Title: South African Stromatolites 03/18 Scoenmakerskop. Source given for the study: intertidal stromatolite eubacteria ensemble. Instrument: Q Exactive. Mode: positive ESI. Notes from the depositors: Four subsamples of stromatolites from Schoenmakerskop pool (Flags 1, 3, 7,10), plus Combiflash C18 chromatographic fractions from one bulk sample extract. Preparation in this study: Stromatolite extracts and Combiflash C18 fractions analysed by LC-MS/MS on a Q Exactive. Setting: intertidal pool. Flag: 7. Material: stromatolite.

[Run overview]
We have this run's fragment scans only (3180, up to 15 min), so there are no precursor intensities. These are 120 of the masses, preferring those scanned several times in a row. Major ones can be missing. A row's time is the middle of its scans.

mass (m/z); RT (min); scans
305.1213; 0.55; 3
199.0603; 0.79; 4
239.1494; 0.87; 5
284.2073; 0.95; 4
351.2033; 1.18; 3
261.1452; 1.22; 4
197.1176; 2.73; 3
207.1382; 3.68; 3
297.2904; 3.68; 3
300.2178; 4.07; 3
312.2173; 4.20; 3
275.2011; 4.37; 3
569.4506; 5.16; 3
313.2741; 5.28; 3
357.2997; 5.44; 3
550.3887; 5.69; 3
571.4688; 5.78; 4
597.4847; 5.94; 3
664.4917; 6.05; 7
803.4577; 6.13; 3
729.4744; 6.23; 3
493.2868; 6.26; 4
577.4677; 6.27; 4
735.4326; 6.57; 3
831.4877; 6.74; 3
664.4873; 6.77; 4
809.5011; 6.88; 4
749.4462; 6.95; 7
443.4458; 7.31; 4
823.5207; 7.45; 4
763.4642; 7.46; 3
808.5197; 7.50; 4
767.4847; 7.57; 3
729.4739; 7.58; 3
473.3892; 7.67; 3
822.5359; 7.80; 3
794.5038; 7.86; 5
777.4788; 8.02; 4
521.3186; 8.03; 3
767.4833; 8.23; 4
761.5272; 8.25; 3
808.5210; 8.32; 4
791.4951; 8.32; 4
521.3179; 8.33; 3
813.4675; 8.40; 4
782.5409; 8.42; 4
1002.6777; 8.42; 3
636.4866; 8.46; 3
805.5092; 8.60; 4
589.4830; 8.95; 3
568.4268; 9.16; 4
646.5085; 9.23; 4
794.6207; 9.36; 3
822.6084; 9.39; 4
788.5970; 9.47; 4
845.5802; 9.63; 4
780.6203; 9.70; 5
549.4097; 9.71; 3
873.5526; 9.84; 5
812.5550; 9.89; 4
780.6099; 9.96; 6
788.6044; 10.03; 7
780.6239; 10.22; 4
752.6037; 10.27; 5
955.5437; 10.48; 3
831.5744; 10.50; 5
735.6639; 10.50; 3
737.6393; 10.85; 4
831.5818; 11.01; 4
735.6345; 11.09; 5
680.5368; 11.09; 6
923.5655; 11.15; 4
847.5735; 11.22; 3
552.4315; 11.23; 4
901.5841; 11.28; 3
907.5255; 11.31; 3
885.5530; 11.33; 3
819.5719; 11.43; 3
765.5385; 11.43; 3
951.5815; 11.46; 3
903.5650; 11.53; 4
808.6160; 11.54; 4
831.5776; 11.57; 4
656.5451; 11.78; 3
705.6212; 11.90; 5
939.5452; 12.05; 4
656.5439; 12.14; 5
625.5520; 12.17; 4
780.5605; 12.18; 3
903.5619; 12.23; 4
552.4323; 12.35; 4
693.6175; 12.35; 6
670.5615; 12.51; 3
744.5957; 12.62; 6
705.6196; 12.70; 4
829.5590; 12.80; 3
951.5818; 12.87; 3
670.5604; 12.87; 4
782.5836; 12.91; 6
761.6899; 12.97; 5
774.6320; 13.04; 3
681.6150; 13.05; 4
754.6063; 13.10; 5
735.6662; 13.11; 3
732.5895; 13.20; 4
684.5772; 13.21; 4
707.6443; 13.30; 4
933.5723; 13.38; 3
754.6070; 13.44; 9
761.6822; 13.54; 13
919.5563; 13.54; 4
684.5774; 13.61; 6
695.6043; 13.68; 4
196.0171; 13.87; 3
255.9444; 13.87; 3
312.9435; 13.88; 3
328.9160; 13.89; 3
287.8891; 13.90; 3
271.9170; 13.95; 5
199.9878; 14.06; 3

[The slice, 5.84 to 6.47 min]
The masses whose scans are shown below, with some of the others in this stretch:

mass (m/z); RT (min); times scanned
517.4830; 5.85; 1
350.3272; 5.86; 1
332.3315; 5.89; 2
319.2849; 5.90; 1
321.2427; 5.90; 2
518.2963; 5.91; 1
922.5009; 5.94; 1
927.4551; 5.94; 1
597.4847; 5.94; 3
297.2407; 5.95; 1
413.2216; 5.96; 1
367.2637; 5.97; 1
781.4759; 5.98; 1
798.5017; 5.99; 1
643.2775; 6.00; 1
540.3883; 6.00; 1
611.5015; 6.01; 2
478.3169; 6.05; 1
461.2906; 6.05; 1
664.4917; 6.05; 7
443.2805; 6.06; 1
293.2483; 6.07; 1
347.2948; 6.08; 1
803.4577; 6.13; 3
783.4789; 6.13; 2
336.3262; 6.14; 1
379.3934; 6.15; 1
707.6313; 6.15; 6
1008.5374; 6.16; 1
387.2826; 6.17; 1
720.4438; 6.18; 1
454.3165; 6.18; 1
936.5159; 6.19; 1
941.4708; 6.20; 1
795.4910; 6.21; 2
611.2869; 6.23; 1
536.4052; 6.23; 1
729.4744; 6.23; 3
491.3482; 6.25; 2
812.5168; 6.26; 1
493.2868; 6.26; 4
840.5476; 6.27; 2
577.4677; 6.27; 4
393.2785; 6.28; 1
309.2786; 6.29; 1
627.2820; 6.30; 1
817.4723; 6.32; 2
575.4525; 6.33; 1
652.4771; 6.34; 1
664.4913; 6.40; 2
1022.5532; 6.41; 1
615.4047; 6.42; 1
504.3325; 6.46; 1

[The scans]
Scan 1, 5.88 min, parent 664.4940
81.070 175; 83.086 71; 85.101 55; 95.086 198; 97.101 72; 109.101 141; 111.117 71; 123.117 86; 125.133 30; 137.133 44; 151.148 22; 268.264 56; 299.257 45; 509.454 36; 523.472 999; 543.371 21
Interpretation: Level 3: PE 30:0 | C35H70NO8P | [M+H]+.
Peak assignments: 81.070 C6H9+; 83.086 C6H11+; 85.101 C6H13+; 95.086 C7H11+; 97.101 C7H13+; 109.101 C8H13+; 111.117 C8H15+; 123.117 C9H15+; 137.133 C10H17+; 268.264 C17H34NO+; 299.257 C18H35O3+; 523.472 C33H63O4+ (loss of C2H8NO4P)

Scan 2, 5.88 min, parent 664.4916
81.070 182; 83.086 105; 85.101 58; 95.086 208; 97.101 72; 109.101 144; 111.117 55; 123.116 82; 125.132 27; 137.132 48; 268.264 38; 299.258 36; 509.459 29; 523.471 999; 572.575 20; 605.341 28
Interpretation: Fragments are those of a phosphatidylethanolamine. Mass fits PE 30:0, C35H70NO8P, as [M+H]+.
Peak assignments: 81.070 C6H9+; 83.086 C6H11+; 85.101 C6H13+; 95.086 C7H11+; 97.101 C7H13+; 109.101 C8H13+; 111.117 C8H15+; 123.116 C9H15+; 137.132 C10H17+; 523.471 C33H63O4+ (loss of C2H8NO4P)

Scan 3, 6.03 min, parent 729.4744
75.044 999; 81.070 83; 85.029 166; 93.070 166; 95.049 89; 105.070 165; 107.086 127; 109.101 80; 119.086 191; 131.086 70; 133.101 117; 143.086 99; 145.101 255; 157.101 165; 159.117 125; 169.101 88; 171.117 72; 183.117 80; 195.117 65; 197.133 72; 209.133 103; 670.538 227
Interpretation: Tentative composition C46H65O7+. (p = 0.81).
Peak assignments: 75.044 C3H7O2+; 81.070 C6H9+; 85.029 C4H5O2+; 93.070 C7H9+; 95.049 C6H7O+; 105.070 C8H9+; 107.086 C8H11+; 109.101 C8H13+; 119.086 C9H11+; 131.086 C10H11+; 133.101 C10H13+; 143.086 C11H11+; 145.101 C11H13+; 157.101 C12H13+; 159.117 C12H15+; 169.101 C13H13+; 171.117 C13H15+; 183.117 C14H15+; 195.117 C15H15+; 197.133 C15H17+; 209.133 C16H17+

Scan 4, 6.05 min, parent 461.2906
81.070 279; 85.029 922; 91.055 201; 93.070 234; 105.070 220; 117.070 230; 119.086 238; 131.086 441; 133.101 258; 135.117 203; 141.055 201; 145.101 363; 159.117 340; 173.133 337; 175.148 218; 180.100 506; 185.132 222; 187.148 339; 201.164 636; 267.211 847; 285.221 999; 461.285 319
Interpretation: Tentative composition C27H41O6+.
Peak assignments: 81.070 C6H9+; 85.029 C4H5O2+; 91.055 C7H7+; 93.070 C7H9+; 105.070 C8H9+; 117.070 C9H9+; 119.086 C9H11+; 131.086 C10H11+; 133.101 C10H13+; 135.117 C10H15+; 141.055 C7H9O3+; 145.101 C11H13+; 159.117 C12H15+; 173.133 C13H17+; 175.148 C13H19+; 185.132 C14H17+; 187.148 C14H19+; 201.164 C15H21+; 267.211 C20H27+ (loss of C7H14O6); 285.221 C20H29O+ (loss of C7H12O5); 461.285 precursor

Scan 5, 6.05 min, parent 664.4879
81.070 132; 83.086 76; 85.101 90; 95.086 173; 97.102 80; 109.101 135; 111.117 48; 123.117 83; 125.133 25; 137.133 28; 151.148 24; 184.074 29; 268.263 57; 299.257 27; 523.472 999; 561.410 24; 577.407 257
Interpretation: PE 30:0, C35H70NO8P, [M+H]+; phosphatidylethanolamine by its class-specific fragments. Only the total of carbons and double bonds is known.
Peak assignments: 81.070 C6H9+; 83.086 C6H11+; 85.101 C6H13+; 95.086 C7H11+; 97.102 C7H13+; 109.101 C8H13+; 111.117 C8H15+; 123.117 C9H15+; 268.263 C17H34NO+; 523.472 C33H63O4+ (loss of C2H8NO4P)

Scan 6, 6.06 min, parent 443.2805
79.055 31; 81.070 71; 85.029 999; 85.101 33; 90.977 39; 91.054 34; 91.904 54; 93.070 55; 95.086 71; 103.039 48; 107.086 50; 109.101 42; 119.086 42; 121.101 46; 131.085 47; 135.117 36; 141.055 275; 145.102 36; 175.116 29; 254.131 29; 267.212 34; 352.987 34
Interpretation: Tentative composition C27H39O5+. This ion alone may not settle the call. (p = 0.56).
Peak assignments: 81.070 C6H9+; 85.029 C4H5O2+; 93.070 C7H9+; 95.086 C7H11+; 103.039 C4H7O3+; 107.086 C8H11+; 109.101 C8H13+; 119.086 C9H11+; 121.101 C9H13+; 131.085 C10H11+; 141.055 C7H9O3+

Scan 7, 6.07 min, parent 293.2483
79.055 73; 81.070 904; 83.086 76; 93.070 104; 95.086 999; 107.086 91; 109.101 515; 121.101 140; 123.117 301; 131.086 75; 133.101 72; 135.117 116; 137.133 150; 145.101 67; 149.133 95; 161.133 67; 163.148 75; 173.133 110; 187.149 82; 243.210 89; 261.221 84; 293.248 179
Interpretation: A weak lead: FA 18:3 methyl ester, C19H32O2, [M+H]+. (p = 0.54).
Peak assignments: 79.055 C6H7+; 81.070 C6H9+; 83.086 C6H11+; 93.070 C7H9+; 95.086 C7H11+ (loss of C12H22O2); 107.086 C8H11+ (loss of C11H22O2); 109.101 C8H13+ (loss of C11H20O2); 121.101 C9H13+ (loss of C10H20O2); 123.117 C9H15+ (loss of C10H18O2); 131.086 C10H11+; 133.101 C10H13+ (loss of C9H20O2); 135.117 C10H15+ (loss of C9H18O2); 137.133 C10H17+ (loss of C9H16O2); 145.101 C11H13+; 149.133 C11H17+ (loss of C8H16O2); 161.133 C12H17+ (loss of C7H16O2); 163.148 C12H19+ (loss of C7H14O2); 243.210 C18H27+; 261.221 C18H29O+ (loss of CH4O); 293.248 precursor

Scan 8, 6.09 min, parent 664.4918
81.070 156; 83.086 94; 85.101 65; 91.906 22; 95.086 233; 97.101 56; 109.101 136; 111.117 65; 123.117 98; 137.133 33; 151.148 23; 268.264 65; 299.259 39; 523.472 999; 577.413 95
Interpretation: Level 3: PE 30:0 | C35H70NO8P | [M+H]+. Sum composition; the individual chains are not resolved.
Peak assignments: 81.070 C6H9+; 83.086 C6H11+; 85.101 C6H13+; 95.086 C7H11+; 97.101 C7H13+; 109.101 C8H13+; 111.117 C8H15+; 123.117 C9H15+; 268.264 C17H34NO+; 523.472 C33H63O4+ (loss of C2H8NO4P)

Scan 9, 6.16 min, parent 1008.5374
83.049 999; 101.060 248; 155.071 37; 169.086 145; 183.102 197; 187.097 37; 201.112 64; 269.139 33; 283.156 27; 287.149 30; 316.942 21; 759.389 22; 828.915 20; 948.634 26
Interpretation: Tentative composition C48H82NO21+. (p = 0.58).
Peak assignments: 83.049 C5H7O+; 101.060 C5H9O2+; 169.086 C9H13O3+; 183.102 C10H15O3+; 201.112 C10H17O4+

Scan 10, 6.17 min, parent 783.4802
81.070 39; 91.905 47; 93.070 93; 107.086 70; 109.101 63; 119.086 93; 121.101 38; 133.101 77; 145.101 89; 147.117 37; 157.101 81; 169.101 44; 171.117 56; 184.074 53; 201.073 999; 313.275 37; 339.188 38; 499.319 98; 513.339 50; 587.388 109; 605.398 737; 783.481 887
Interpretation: C47H68NaO8+; most likely C47H68O8 as [M+Na]+. No structure assigned. (p = 0.82).
Peak assignments: 93.070 C7H9+; 107.086 C8H11+; 109.101 C8H13+; 119.086 C9H11+; 133.101 C10H13+; 145.101 C11H13+; 157.101 C12H13+; 169.101 C13H13+; 171.117 C13H15+; 201.073 C7H14NaO5+; 587.388 C40H52NaO2+ (loss of C7H16O6); 605.398 C40H54NaO3+ (loss of C7H14O5); 783.481 precursor

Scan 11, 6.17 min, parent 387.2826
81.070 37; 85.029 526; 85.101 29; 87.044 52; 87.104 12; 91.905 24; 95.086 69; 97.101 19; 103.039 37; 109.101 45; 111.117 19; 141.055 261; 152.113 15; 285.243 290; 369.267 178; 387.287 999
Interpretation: Small ions: 141.055 C7H9O3+, 109.101 C8H13+, 103.039 C4H7O3+, 95.086 C7H11+, 87.044 C4H7O2+, 85.101 C6H13+, 85.029 C4H5O2+, 81.070 C6H9+. Formula: undetermined. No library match.

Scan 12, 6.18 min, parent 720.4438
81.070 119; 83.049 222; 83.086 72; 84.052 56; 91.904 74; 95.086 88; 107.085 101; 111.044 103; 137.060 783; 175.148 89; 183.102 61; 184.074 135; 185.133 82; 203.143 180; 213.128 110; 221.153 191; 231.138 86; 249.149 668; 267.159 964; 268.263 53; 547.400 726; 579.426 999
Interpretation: Mass differences fit C2H8NO4P to 579.426. Small ions: 111.044 C6H7O2+, 107.085 C8H11+, 95.086 C7H11+, 83.086 C6H11+, 83.049 C5H7O+, 81.070 C6H9+. Tentative formulas, best first: C36H67NO11P+ 0.49. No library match.

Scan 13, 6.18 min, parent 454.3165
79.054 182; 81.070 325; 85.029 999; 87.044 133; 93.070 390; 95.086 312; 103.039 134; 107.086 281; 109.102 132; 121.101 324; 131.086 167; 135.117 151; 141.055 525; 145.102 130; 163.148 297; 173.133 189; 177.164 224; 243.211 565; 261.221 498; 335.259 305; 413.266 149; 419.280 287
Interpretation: Tentative composition C25H44NO6+.
Peak assignments: 79.054 C6H7+; 81.070 C6H9+; 85.029 C4H5O2+; 87.044 C4H7O2+; 93.070 C7H9+; 95.086 C7H11+; 103.039 C4H7O3+; 107.086 C8H11+; 109.102 C8H13+; 121.101 C9H13+; 131.086 C10H11+; 135.117 C10H15+; 141.055 C7H9O3+; 145.102 C11H13+; 163.148 C12H19+; 173.133 C13H17+; 177.164 C13H21+; 243.211 C18H27+; 261.221 C18H29O+ (loss of C7H15NO5); 335.259 C21H35O3+ (loss of C4H9NO3); 419.280 C25H39O5+ (loss of H2O + NH3)

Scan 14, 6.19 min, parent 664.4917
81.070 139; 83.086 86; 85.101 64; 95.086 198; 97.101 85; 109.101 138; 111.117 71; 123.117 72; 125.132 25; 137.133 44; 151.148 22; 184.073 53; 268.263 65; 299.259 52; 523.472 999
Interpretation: Composition C35H71NO8P+; not identified further. (p = 1.00). Likely class: Glycerophospholipids.
Peak assignments: 81.070 C6H9+; 83.086 C6H11+; 85.101 C6H13+; 95.086 C7H11+; 97.101 C7H13+; 109.101 C8H13+; 111.117 C8H15+; 123.117 C9H15+; 137.133 C10H17+; 184.073 C5H15NO4P+; 268.263 C17H34NO+; 299.259 C18H35O3+; 523.472 C33H63O4+ (loss of C2H8NO4P)

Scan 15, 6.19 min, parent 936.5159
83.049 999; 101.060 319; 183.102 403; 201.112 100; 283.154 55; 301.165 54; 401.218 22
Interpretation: Small ions: 101.060 C5H9O2+, 83.049 C5H7O+. Formula: undetermined. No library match.

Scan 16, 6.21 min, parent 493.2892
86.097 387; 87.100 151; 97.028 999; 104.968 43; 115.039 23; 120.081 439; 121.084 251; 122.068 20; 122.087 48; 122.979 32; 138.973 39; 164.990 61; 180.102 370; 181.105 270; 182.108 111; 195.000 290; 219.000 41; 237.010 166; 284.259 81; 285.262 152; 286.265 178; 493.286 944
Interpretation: Small ions: 120.081 C8H10N+, 97.028 C5H5O2+, 86.097 C5H12N+. Formula: undetermined. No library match.

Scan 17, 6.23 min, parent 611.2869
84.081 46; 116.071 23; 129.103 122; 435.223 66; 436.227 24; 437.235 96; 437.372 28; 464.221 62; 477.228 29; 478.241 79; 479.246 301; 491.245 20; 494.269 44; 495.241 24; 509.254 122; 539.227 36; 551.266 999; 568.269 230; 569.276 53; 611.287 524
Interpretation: C35H39N4O6+; most likely C35H38N4O6 as [M+H]+. No structure assigned. (p = 0.78). Likely class: Tetrapyrroles and derivatives.
Peak assignments: 84.081 C5H10N+; 129.103 C6H13N2O+; 435.223 C21H31N4O6+ (loss of C14H8); 464.221 C31H30NO3+ (loss of C4H9N3O3); 494.269 C33H36NO3+ (loss of C2H3N3O3); 509.254 C31H33N4O3+ (loss of C4H6O3); 551.266 C33H35N4O4+ (loss of C2H4O2); 569.276 C33H37N4O5+ (loss of C2H2O); 611.287 precursor
Candidates for C35H38N4O6 [M+H]+, with the chance of each: CCC1c2cc3[nH]c4c(c3C)C(=O)C(C(=O)OC)c4c3nc(cc4[nH]c(cc(n2)C1C)c(C(C)=O)c4C)C(C)C3CCC(=O)O (0.23); something else (0.77)

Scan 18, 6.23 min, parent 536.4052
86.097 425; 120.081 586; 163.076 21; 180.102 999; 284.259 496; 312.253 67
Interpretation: Small ions: 120.081 C8H10N+, 86.097 C5H12N+. Tentative formulas, best first: C30H54N3O5+ 0.21. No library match.

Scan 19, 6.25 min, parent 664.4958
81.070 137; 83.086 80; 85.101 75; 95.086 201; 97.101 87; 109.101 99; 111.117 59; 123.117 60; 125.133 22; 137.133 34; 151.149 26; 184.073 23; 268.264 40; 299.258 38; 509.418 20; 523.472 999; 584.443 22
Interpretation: Composition C35H71NO8P+; not identified further. (p = 1.00). Likely class: Glycerophospholipids.
Peak assignments: 81.070 C6H9+; 83.086 C6H11+; 85.101 C6H13+; 95.086 C7H11+; 97.101 C7H13+; 109.101 C8H13+; 111.117 C8H15+; 123.117 C9H15+; 523.472 C33H63O4+ (loss of C2H8NO4P)

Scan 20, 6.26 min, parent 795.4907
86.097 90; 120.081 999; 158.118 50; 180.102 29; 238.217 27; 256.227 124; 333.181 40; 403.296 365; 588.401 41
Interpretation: Small ions: 158.118 C8H16NO2+, 120.081 C8H10N+, 86.097 C5H12N+. Formula: undetermined. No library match.

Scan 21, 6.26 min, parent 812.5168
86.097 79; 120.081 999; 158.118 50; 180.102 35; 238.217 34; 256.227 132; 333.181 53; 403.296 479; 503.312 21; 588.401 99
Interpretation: Small ions: 158.118 C8H16NO2+, 120.081 C8H10N+, 86.097 C5H12N+. Formula: undetermined. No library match.

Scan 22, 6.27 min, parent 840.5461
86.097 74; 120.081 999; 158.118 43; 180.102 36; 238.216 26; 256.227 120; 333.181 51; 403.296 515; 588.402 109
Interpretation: Tentative composition C46H74N5O9+. (p = 0.66).
Peak assignments: 86.097 C5H12N+; 120.081 C8H10N+; 158.118 C8H16NO2+; 256.227 C15H30NO2+; 333.181 C18H25N2O4+; 403.296 C24H39N2O3+; 588.402 C33H54N3O6+

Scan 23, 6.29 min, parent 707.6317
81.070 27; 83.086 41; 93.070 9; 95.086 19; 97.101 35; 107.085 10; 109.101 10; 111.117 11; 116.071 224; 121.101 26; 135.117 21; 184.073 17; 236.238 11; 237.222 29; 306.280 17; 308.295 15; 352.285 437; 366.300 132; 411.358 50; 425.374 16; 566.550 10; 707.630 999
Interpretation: Small ions: 121.101 C9H13+, 116.071 C5H10NO2+, 97.101 C7H13+, 83.086 C6H11+, 81.070 C6H9+. Tentative formulas, best first: C43H83N2O5+ 0.28. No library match.

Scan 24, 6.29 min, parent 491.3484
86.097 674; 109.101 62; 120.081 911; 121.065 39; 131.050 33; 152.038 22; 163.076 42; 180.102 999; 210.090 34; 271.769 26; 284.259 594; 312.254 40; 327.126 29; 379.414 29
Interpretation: C28H47N2O5+; most likely C28H46N2O5 as [M+H]+. No structure assigned. (p = 0.99). Likely class: Carboxylic acids and derivatives.
Peak assignments: 86.097 C5H12N+; 109.101 C8H13+; 120.081 C8H10N+; 163.076 C10H11O2+; 180.102 C10H14NO2+; 284.259 C17H34NO2+

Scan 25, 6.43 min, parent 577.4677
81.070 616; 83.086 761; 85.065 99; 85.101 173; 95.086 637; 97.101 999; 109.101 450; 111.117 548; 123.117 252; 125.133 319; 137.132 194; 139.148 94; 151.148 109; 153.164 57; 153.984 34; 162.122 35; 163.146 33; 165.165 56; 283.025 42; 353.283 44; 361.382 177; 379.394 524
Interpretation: [M+H]+ of C32H64O8; a weak lead is CC(O)CCCCCCCCCCCCCCCCCCCCCC(O)CCOC1OC(CO)C(O)C(O)C1O or something close to it. (p = 0.66). Likely class: Fatty Acyls.
Peak assignments: 81.070 C6H9+; 83.086 C6H11+; 85.065 C5H9O+; 85.101 C6H13+; 95.086 C7H11+; 97.101 C7H13+; 109.101 C8H13+; 111.117 C8H15+; 123.117 C9H15+; 125.133 C9H17+; 137.132 C10H17+; 139.148 C10H19+; 151.148 C11H19+; 153.164 C11H21+; 165.165 C12H21+; 379.394 C26H51O+ (loss of C6H14O7)

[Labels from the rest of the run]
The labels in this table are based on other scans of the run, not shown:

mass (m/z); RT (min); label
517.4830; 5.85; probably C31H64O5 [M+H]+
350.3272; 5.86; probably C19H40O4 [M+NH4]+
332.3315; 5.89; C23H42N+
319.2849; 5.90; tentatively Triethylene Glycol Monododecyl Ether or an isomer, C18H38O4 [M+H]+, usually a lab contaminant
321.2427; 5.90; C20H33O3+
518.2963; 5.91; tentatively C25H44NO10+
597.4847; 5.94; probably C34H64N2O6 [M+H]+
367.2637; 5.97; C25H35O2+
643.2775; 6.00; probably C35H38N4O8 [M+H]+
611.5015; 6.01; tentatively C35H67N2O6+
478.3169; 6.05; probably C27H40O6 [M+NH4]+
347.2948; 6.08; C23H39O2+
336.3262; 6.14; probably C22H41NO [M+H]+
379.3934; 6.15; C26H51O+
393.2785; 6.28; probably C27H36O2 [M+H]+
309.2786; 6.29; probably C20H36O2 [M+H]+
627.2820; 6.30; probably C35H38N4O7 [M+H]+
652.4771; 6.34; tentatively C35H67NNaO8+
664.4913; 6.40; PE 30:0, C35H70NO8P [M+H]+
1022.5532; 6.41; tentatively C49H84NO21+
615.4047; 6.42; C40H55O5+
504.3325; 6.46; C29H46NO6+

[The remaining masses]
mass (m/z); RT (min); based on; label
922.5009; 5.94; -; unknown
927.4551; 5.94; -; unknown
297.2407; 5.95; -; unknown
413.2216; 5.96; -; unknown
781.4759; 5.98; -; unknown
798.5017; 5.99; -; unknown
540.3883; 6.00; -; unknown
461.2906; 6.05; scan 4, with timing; probably [M+H]+ of the molecule that gives 478.3169 (C27H40O6)
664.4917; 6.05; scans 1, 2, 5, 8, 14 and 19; PE 30:0, C35H70NO8P [M+H]+
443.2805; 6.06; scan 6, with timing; probably [M+H-H2O]+ of the molecule that gives 478.3169 (C27H40O6)
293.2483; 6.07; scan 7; tentatively FA 18:3 methyl ester, C19H32O2 [M+H]+
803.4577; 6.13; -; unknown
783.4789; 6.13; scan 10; probably C47H68O8 [M+Na]+
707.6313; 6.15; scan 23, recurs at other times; unknown (perhaps background, or a peak's tail)
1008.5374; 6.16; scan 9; tentatively C48H82NO21+
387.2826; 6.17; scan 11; unknown
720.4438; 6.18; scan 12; unknown
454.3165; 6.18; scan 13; tentatively C25H44NO6+
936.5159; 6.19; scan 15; unknown
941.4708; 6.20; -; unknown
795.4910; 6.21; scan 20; unknown
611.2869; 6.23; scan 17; probably C35H38N4O6 [M+H]+
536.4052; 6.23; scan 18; unknown
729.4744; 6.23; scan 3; tentatively C46H65O7+
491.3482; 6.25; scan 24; probably C28H46N2O5 [M+H]+
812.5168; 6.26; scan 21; unknown
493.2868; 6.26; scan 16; unknown
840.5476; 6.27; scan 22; tentatively C46H74N5O9+
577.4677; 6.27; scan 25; tentatively CC(O)CCCCCCCCCCCCCCCCCCCCCC(O)CCOC1OC(CO)C(O)C(O)C1O or an isomer, C32H64O8 [M+H]+
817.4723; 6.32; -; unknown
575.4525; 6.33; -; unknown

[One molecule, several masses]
- At 6.05 min, 3 masses probably come from one molecule, C27H40O6: 478.3169 [M+NH4]+, 461.2906 [M+H]+ and 443.2805 [M+H-H2O]+.